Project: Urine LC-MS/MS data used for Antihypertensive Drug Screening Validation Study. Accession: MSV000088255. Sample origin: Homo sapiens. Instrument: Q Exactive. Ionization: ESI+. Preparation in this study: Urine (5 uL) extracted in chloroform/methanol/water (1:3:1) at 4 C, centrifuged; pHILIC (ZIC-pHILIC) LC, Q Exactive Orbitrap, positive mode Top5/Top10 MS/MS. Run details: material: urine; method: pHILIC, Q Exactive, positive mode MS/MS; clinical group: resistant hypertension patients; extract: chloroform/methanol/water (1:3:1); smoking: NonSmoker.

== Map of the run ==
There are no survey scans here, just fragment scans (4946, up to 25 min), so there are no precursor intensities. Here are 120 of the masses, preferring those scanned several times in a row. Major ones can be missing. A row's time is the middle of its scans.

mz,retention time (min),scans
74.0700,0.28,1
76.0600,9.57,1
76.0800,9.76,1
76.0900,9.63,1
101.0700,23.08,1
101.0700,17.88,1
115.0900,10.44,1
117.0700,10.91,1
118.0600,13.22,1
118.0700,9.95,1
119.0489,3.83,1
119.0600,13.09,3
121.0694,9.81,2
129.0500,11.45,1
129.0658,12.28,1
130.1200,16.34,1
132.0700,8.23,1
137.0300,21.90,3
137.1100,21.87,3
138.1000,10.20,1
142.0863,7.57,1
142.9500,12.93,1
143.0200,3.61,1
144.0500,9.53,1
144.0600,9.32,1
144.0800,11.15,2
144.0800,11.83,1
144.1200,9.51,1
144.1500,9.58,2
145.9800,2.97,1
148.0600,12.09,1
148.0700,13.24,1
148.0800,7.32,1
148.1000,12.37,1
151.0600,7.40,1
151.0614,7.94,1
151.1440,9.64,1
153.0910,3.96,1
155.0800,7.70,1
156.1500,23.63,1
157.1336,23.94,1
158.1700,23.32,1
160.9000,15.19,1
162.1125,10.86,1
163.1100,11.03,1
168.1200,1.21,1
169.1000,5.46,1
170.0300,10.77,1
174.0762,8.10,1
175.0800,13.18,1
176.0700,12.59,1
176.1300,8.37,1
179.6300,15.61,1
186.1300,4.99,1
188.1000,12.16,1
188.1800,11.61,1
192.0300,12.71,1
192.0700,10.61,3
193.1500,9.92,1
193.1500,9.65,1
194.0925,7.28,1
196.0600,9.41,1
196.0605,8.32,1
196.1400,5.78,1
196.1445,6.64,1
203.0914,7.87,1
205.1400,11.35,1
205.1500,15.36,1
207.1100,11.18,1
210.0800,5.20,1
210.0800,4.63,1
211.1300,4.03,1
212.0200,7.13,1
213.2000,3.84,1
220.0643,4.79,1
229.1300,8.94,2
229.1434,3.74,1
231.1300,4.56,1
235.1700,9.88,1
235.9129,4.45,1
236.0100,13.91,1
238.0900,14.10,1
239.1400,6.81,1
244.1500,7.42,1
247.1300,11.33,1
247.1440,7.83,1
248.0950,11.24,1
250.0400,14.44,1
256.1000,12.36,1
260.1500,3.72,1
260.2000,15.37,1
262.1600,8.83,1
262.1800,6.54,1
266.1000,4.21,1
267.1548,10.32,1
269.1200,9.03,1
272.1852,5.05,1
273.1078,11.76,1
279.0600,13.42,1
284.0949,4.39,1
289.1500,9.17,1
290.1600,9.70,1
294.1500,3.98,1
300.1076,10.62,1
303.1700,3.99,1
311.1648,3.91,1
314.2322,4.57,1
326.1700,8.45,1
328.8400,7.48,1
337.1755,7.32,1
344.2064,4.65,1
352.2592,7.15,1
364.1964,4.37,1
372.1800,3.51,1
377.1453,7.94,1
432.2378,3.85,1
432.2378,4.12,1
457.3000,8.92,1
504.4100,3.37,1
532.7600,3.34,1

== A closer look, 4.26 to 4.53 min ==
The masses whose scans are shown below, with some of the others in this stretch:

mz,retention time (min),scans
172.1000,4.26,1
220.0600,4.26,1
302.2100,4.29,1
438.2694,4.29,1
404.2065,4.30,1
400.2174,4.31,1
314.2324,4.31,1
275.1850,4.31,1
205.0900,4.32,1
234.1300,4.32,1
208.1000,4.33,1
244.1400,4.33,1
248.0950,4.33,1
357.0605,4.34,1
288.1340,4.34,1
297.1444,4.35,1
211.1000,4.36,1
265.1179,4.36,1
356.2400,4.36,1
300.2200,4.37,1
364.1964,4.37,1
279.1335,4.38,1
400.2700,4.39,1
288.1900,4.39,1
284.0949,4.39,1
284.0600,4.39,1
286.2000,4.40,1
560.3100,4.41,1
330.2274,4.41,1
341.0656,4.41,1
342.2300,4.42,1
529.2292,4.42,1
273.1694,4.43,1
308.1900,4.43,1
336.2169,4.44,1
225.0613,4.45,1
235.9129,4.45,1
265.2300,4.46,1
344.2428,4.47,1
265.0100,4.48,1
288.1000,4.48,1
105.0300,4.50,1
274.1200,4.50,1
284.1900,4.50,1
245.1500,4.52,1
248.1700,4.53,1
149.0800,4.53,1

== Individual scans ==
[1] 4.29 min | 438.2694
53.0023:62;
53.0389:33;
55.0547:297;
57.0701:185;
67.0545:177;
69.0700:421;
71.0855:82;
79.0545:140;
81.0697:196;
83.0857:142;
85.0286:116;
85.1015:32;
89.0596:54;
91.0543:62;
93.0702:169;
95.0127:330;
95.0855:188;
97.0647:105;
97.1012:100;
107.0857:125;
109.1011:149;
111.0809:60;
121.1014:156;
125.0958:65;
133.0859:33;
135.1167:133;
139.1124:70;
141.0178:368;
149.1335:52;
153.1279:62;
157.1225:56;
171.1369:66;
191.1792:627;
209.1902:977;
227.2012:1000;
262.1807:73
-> Low-mass fragments fit 157.1225 C9H17O2+, 135.1167 C10H15+, 125.0958 C8H13O+, 121.1014 C9H13+, 111.0809 C7H11O+, 109.1011 C8H13+, 107.0857 C8H11+, 97.1012 C7H13+, 97.0647 C6H9O+, 95.0855 C7H11+, 95.0127 C5H3O2+, 93.0702 C7H9+, 91.0543 C7H7+, 89.0596 C4H9O2+, 85.0286 C4H5O2+, 83.0857 C6H11+, 81.0697 C6H9+, 79.0545 C6H7+, 71.0855 C5H11+, 69.0700 C5H9+, 67.0545 C5H7+, 57.0701 C4H9+, 55.0547 C4H7+.

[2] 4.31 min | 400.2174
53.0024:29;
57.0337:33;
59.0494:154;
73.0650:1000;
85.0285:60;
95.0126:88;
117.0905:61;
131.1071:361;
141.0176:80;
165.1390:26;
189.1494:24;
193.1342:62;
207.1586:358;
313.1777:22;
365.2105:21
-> Low-mass fragments fit 131.1071 C7H15O2+, 95.0126 C5H3O2+, 85.0285 C4H5O2+, 73.0650 C4H9O+, 59.0494 C3H7O+.

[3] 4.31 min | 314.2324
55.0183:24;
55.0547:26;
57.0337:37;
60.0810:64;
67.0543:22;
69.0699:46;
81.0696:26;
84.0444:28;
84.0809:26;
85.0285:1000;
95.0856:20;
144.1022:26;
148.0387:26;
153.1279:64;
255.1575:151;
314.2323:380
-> Level 3: CAR 10:1 | C17H31NO4 | [M+H]+. Double-bond position and branching are not determined.
Fragment ions: m/z 60.0810 C3H10N+ | m/z 69.0699 C5H9+ | m/z 85.0285 C4H5O2+ | m/z 153.1279 C10H17O+ | m/z 314.2323 C17H32NO4+ (precursor)

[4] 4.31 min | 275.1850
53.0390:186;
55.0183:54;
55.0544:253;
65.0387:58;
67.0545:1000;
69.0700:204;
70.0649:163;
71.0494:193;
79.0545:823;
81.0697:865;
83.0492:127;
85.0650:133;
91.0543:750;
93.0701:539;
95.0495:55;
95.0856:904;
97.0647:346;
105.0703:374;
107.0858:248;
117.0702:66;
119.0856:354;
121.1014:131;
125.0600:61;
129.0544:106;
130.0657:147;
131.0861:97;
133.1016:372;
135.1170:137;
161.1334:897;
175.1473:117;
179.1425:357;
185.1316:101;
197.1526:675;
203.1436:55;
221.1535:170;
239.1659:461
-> Low-mass fragments fit 133.1016 C10H13+, 129.0544 C6H9O3+, 117.0702 C9H9+, 107.0858 C8H11+, 105.0703 C8H9+, 97.0647 C6H9O+, 95.0856 C7H11+, 93.0701 C7H9+, 85.0650 C5H9O+, 83.0492 C5H7O+, 81.0697 C6H9+, 79.0545 C6H7+, 71.0494 C4H7O+, 70.0649 C4H8N+, 69.0700 C5H9+, 67.0545 C5H7+, 65.0387 C5H5+, 55.0544 C4H7+, 55.0183 C3H3O+, 53.0390 C4H5+.

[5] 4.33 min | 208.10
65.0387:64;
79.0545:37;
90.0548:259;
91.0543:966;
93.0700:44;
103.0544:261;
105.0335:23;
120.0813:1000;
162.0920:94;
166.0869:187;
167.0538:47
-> Low-mass fragments fit 90.0548 C3H8NO2+.

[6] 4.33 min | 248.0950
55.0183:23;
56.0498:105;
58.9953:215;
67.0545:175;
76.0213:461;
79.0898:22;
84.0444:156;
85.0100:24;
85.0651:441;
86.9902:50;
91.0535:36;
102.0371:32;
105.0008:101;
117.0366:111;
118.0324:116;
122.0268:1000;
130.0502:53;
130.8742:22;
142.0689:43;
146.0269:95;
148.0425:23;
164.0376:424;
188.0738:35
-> Low-mass fragments fit 130.0502 C5H8NO3+, 85.0651 C5H9O+, 84.0444 C4H6NO+, 67.0545 C5H7+, 56.0498 C3H6N+.

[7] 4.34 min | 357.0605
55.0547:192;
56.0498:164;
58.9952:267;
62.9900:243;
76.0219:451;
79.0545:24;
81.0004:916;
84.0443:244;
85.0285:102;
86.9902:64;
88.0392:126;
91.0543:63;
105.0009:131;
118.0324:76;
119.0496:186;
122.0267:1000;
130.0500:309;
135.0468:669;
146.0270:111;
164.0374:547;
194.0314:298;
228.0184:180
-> Low-mass fragments fit 130.0500 C5H8NO3+, 91.0543 C7H7+, 88.0392 C3H6NO2+, 85.0285 C4H5O2+, 84.0443 C4H6NO+, 56.0498 C3H6N+, 55.0547 C4H7+.

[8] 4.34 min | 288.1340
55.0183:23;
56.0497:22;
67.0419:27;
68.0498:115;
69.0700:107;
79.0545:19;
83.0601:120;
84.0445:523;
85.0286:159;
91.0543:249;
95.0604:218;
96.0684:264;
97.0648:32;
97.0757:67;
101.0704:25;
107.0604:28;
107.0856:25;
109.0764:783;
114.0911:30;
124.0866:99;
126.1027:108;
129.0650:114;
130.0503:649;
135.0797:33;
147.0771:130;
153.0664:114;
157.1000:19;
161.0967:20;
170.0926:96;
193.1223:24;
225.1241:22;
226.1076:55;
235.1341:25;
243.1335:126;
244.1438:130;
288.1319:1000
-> Low-mass fragments fit 170.0926 C7H12N3O2+, 130.0503 C5H8NO3+, 126.1027 C6H12N3+, 124.0866 C6H10N3+, 109.0764 C6H9N2+, 97.0757 C5H9N2+, 95.0604 C5H7N2+, 91.0543 C7H7+, 85.0286 C4H5O2+, 84.0445 C4H6NO+, 83.0601 C4H7N2+, 69.0700 C5H9+, 68.0498 C4H6N+.

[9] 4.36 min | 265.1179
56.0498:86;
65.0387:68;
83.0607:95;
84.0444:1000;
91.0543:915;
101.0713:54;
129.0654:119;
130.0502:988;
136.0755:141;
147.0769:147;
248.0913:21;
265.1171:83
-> C13H16N2O4, seen as [M+H]+. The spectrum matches Phenylacetylglutamine, NC(=O)CCC(NC(=O)Cc1ccccc1)C(=O)O (MSI level 2). Compound class: Organic acids and derivatives / Carboxylic acids and derivatives.
Fragment ions: m/z 56.0498 C3H6N+ | m/z 83.0607 C4H7N2+ | m/z 84.0444 C4H6NO+ | m/z 91.0543 C7H7+ benzyl/tropylium | m/z 101.0713 C4H9N2O+ | m/z 129.0654 C5H9N2O2+ | m/z 130.0502 C5H8NO3+ (*C(CCC(N)=O)C(=O)O) | m/z 136.0755 C8H10NO+ (*NC(=O)Cc1ccccc1) | m/z 147.0769 C5H11N2O3+ (*NC(CCC(N)=O)C(=O)O) | m/z 248.0913 C13H14NO4+ | m/z 265.1171 C13H17N2O4+ (precursor)

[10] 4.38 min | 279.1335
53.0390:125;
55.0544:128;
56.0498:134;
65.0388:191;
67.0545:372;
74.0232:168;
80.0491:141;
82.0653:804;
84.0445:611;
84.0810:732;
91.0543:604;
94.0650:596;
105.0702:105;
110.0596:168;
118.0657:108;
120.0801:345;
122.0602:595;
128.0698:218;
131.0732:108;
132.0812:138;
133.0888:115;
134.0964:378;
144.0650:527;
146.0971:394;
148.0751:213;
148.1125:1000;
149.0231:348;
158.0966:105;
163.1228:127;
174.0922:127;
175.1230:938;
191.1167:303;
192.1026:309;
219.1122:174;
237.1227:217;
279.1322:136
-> Low-mass fragments fit 163.1228 C10H15N2+, 158.0966 C11H12N+, 148.1125 C10H14N+, 144.0650 C6H10NO3+, 134.0964 C9H12N+, 132.0812 C9H10N+, 122.0602 C7H8NO+, 110.0596 C6H8NO+, 105.0702 C8H9+, 94.0650 C6H8N+, 91.0543 C7H7+, 84.0810 C5H10N+, 84.0445 C4H6NO+, 82.0653 C5H8N+, 80.0491 C5H6N+, 74.0232 C2H4NO2+, 67.0545 C5H7+, 65.0388 C5H5+, 56.0498 C3H6N+, 55.0544 C4H7+, 53.0390 C4H5+.

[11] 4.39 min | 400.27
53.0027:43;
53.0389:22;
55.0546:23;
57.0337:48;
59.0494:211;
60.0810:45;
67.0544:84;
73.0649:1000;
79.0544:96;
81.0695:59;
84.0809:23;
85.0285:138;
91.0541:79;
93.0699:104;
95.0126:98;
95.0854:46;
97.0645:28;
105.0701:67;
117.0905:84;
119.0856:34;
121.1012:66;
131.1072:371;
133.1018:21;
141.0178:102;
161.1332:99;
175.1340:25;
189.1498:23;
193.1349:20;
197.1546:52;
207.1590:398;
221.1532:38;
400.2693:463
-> Low-mass fragments fit 131.1072 C7H15O2+, 121.1012 C9H13+, 117.0905 C6H13O2+, 105.0701 C8H9+, 95.0126 C5H3O2+, 93.0699 C7H9+, 91.0541 C7H7+, 85.0285 C4H5O2+, 81.0695 C6H9+, 79.0544 C6H7+, 73.0649 C4H9O+, 67.0544 C5H7+, 59.0494 C3H7O+.

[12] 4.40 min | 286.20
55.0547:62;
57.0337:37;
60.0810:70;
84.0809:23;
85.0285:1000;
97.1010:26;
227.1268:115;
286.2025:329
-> [M+H]+ of CAR 8:1, C15H27NO4; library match, given at the level the spectrum supports. Belongs to acylcarnitine.
Fragment ions: m/z 55.0547 C4H7+ | m/z 60.0810 C3H10N+ | m/z 85.0285 C4H5O2+ | m/z 97.1010 C7H13+ | m/z 227.1268 C12H19O4+ | m/z 286.2025 C15H28NO4+ (precursor)

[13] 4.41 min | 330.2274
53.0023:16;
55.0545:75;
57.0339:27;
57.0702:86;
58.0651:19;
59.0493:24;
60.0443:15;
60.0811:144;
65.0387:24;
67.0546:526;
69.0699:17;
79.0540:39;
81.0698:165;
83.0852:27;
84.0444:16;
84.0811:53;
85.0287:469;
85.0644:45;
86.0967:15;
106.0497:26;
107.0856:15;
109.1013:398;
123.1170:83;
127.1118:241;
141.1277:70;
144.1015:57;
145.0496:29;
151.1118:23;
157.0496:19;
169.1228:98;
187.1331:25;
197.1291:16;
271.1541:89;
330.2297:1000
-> acylcarnitine; CAR 10:1;O; C17H31NO5; [M+H]+. The places of the oxygens and of any double bond are not determined.
Fragment ions: m/z 55.0545 C4H7+ | m/z 57.0339 C3H5O+ | m/z 57.0702 C4H9+ | m/z 59.0493 C3H7O+ | m/z 60.0811 C3H10N+ | m/z 65.0387 C5H5+ | m/z 67.0546 C5H7+ | m/z 79.0540 C6H7+ | m/z 81.0698 C6H9+ | m/z 83.0852 C6H11+ | m/z 84.0811 C5H10N+ | m/z 85.0287 C4H5O2+ | m/z 85.0644 C5H9O+ | m/z 106.0497 C3H8NO3+ | m/z 109.1013 C8H13+ | m/z 123.1170 C9H15+ | m/z 127.1118 C8H15O+ | m/z 141.1277 C9H17O+ | m/z 144.1015 C7H14NO2+ | m/z 145.0496 C6H9O4+ | m/z 151.1118 C10H15O+ | m/z 169.1228 C10H17O2+ | m/z 187.1331 C10H19O3+ | m/z 271.1541 C14H23O5+ | m/z 330.2297 C17H32NO5+ (precursor)

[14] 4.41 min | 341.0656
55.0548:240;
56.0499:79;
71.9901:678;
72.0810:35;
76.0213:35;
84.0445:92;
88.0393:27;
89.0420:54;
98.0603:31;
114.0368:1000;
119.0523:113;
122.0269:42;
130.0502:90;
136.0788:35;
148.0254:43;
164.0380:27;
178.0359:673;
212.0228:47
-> Low-mass fragments fit 130.0502 C5H8NO3+, 84.0445 C4H6NO+, 56.0499 C3H6N+, 55.0548 C4H7+.

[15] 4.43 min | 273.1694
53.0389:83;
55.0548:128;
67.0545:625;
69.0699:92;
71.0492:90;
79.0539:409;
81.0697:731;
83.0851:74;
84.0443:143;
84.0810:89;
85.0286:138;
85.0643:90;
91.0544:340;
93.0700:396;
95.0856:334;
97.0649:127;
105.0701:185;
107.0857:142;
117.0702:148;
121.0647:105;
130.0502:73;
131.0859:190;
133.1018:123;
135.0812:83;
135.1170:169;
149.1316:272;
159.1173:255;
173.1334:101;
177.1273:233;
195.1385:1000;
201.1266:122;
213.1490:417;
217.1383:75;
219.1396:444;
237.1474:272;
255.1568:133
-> Low-mass fragments fit 159.1173 C12H15+, 135.1170 C10H15+, 131.0859 C10H11+, 117.0702 C9H9+, 107.0857 C8H11+, 105.0701 C8H9+, 97.0649 C6H9O+, 95.0856 C7H11+, 93.0700 C7H9+, 85.0643 C5H9O+, 85.0286 C4H5O2+, 84.0810 C5H10N+, 84.0443 C4H6NO+, 83.0851 C6H11+, 81.0697 C6H9+, 79.0539 C6H7+, 71.0492 C4H7O+, 69.0699 C5H9+, 67.0545 C5H7+, 53.0389 C4H5+.

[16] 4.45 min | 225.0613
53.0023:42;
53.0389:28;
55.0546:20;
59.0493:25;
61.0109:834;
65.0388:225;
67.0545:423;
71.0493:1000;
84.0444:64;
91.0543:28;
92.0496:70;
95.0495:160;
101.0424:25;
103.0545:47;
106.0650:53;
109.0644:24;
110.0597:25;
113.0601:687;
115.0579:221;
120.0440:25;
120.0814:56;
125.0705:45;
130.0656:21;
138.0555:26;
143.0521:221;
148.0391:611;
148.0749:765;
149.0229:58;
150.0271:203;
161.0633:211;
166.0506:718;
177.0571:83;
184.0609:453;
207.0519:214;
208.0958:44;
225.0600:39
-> Low-mass fragments fit 106.0650 C7H8N+, 84.0444 C4H6NO+.

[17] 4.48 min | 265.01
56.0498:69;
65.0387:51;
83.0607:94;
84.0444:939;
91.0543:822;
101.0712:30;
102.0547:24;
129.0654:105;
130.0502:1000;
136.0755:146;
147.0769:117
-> Low-mass fragments fit 129.0654 C5H9N2O2+, 65.0387 C5H5+, 56.0498 C3H6N+.

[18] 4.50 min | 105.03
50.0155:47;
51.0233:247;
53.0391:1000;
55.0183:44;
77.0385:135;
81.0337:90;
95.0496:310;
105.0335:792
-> Low-mass fragments fit 81.0337 C5H5O+, 53.0391 C4H5+, 51.0233 C4H3+.

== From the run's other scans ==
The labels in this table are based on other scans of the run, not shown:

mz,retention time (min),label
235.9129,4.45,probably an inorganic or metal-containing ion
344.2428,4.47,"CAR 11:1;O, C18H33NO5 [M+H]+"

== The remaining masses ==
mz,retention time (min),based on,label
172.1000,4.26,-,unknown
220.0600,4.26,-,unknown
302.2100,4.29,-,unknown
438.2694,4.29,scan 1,unknown
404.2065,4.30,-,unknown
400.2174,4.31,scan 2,unknown
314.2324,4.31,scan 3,"CAR 10:1, C17H31NO4 [M+H]+"
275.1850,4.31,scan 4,unknown
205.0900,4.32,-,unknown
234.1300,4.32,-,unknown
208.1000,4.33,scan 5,unknown
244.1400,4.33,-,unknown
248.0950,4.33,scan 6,unknown
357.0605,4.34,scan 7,unknown
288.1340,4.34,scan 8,unknown
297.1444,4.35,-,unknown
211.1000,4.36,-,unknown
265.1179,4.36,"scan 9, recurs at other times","putatively Phenylacetylglutamine, C13H16N2O4 [M+H]+ (perhaps background, or a peak's tail)"
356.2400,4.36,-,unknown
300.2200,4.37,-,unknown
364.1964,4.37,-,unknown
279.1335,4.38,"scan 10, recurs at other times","unknown (perhaps background, or a peak's tail)"
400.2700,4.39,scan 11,unknown
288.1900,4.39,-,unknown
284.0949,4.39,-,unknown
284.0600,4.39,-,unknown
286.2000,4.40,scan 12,"putatively CAR 8:1, C15H27NO4 [M+H]+"
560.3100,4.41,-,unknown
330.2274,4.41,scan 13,"CAR 10:1;O, C17H31NO5 [M+H]+"
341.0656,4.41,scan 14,unknown
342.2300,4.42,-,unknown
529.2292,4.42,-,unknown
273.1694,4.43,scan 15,unknown
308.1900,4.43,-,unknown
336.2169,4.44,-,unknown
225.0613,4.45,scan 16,unknown
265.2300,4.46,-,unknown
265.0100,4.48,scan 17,unknown
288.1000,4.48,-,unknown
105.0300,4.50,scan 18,unknown
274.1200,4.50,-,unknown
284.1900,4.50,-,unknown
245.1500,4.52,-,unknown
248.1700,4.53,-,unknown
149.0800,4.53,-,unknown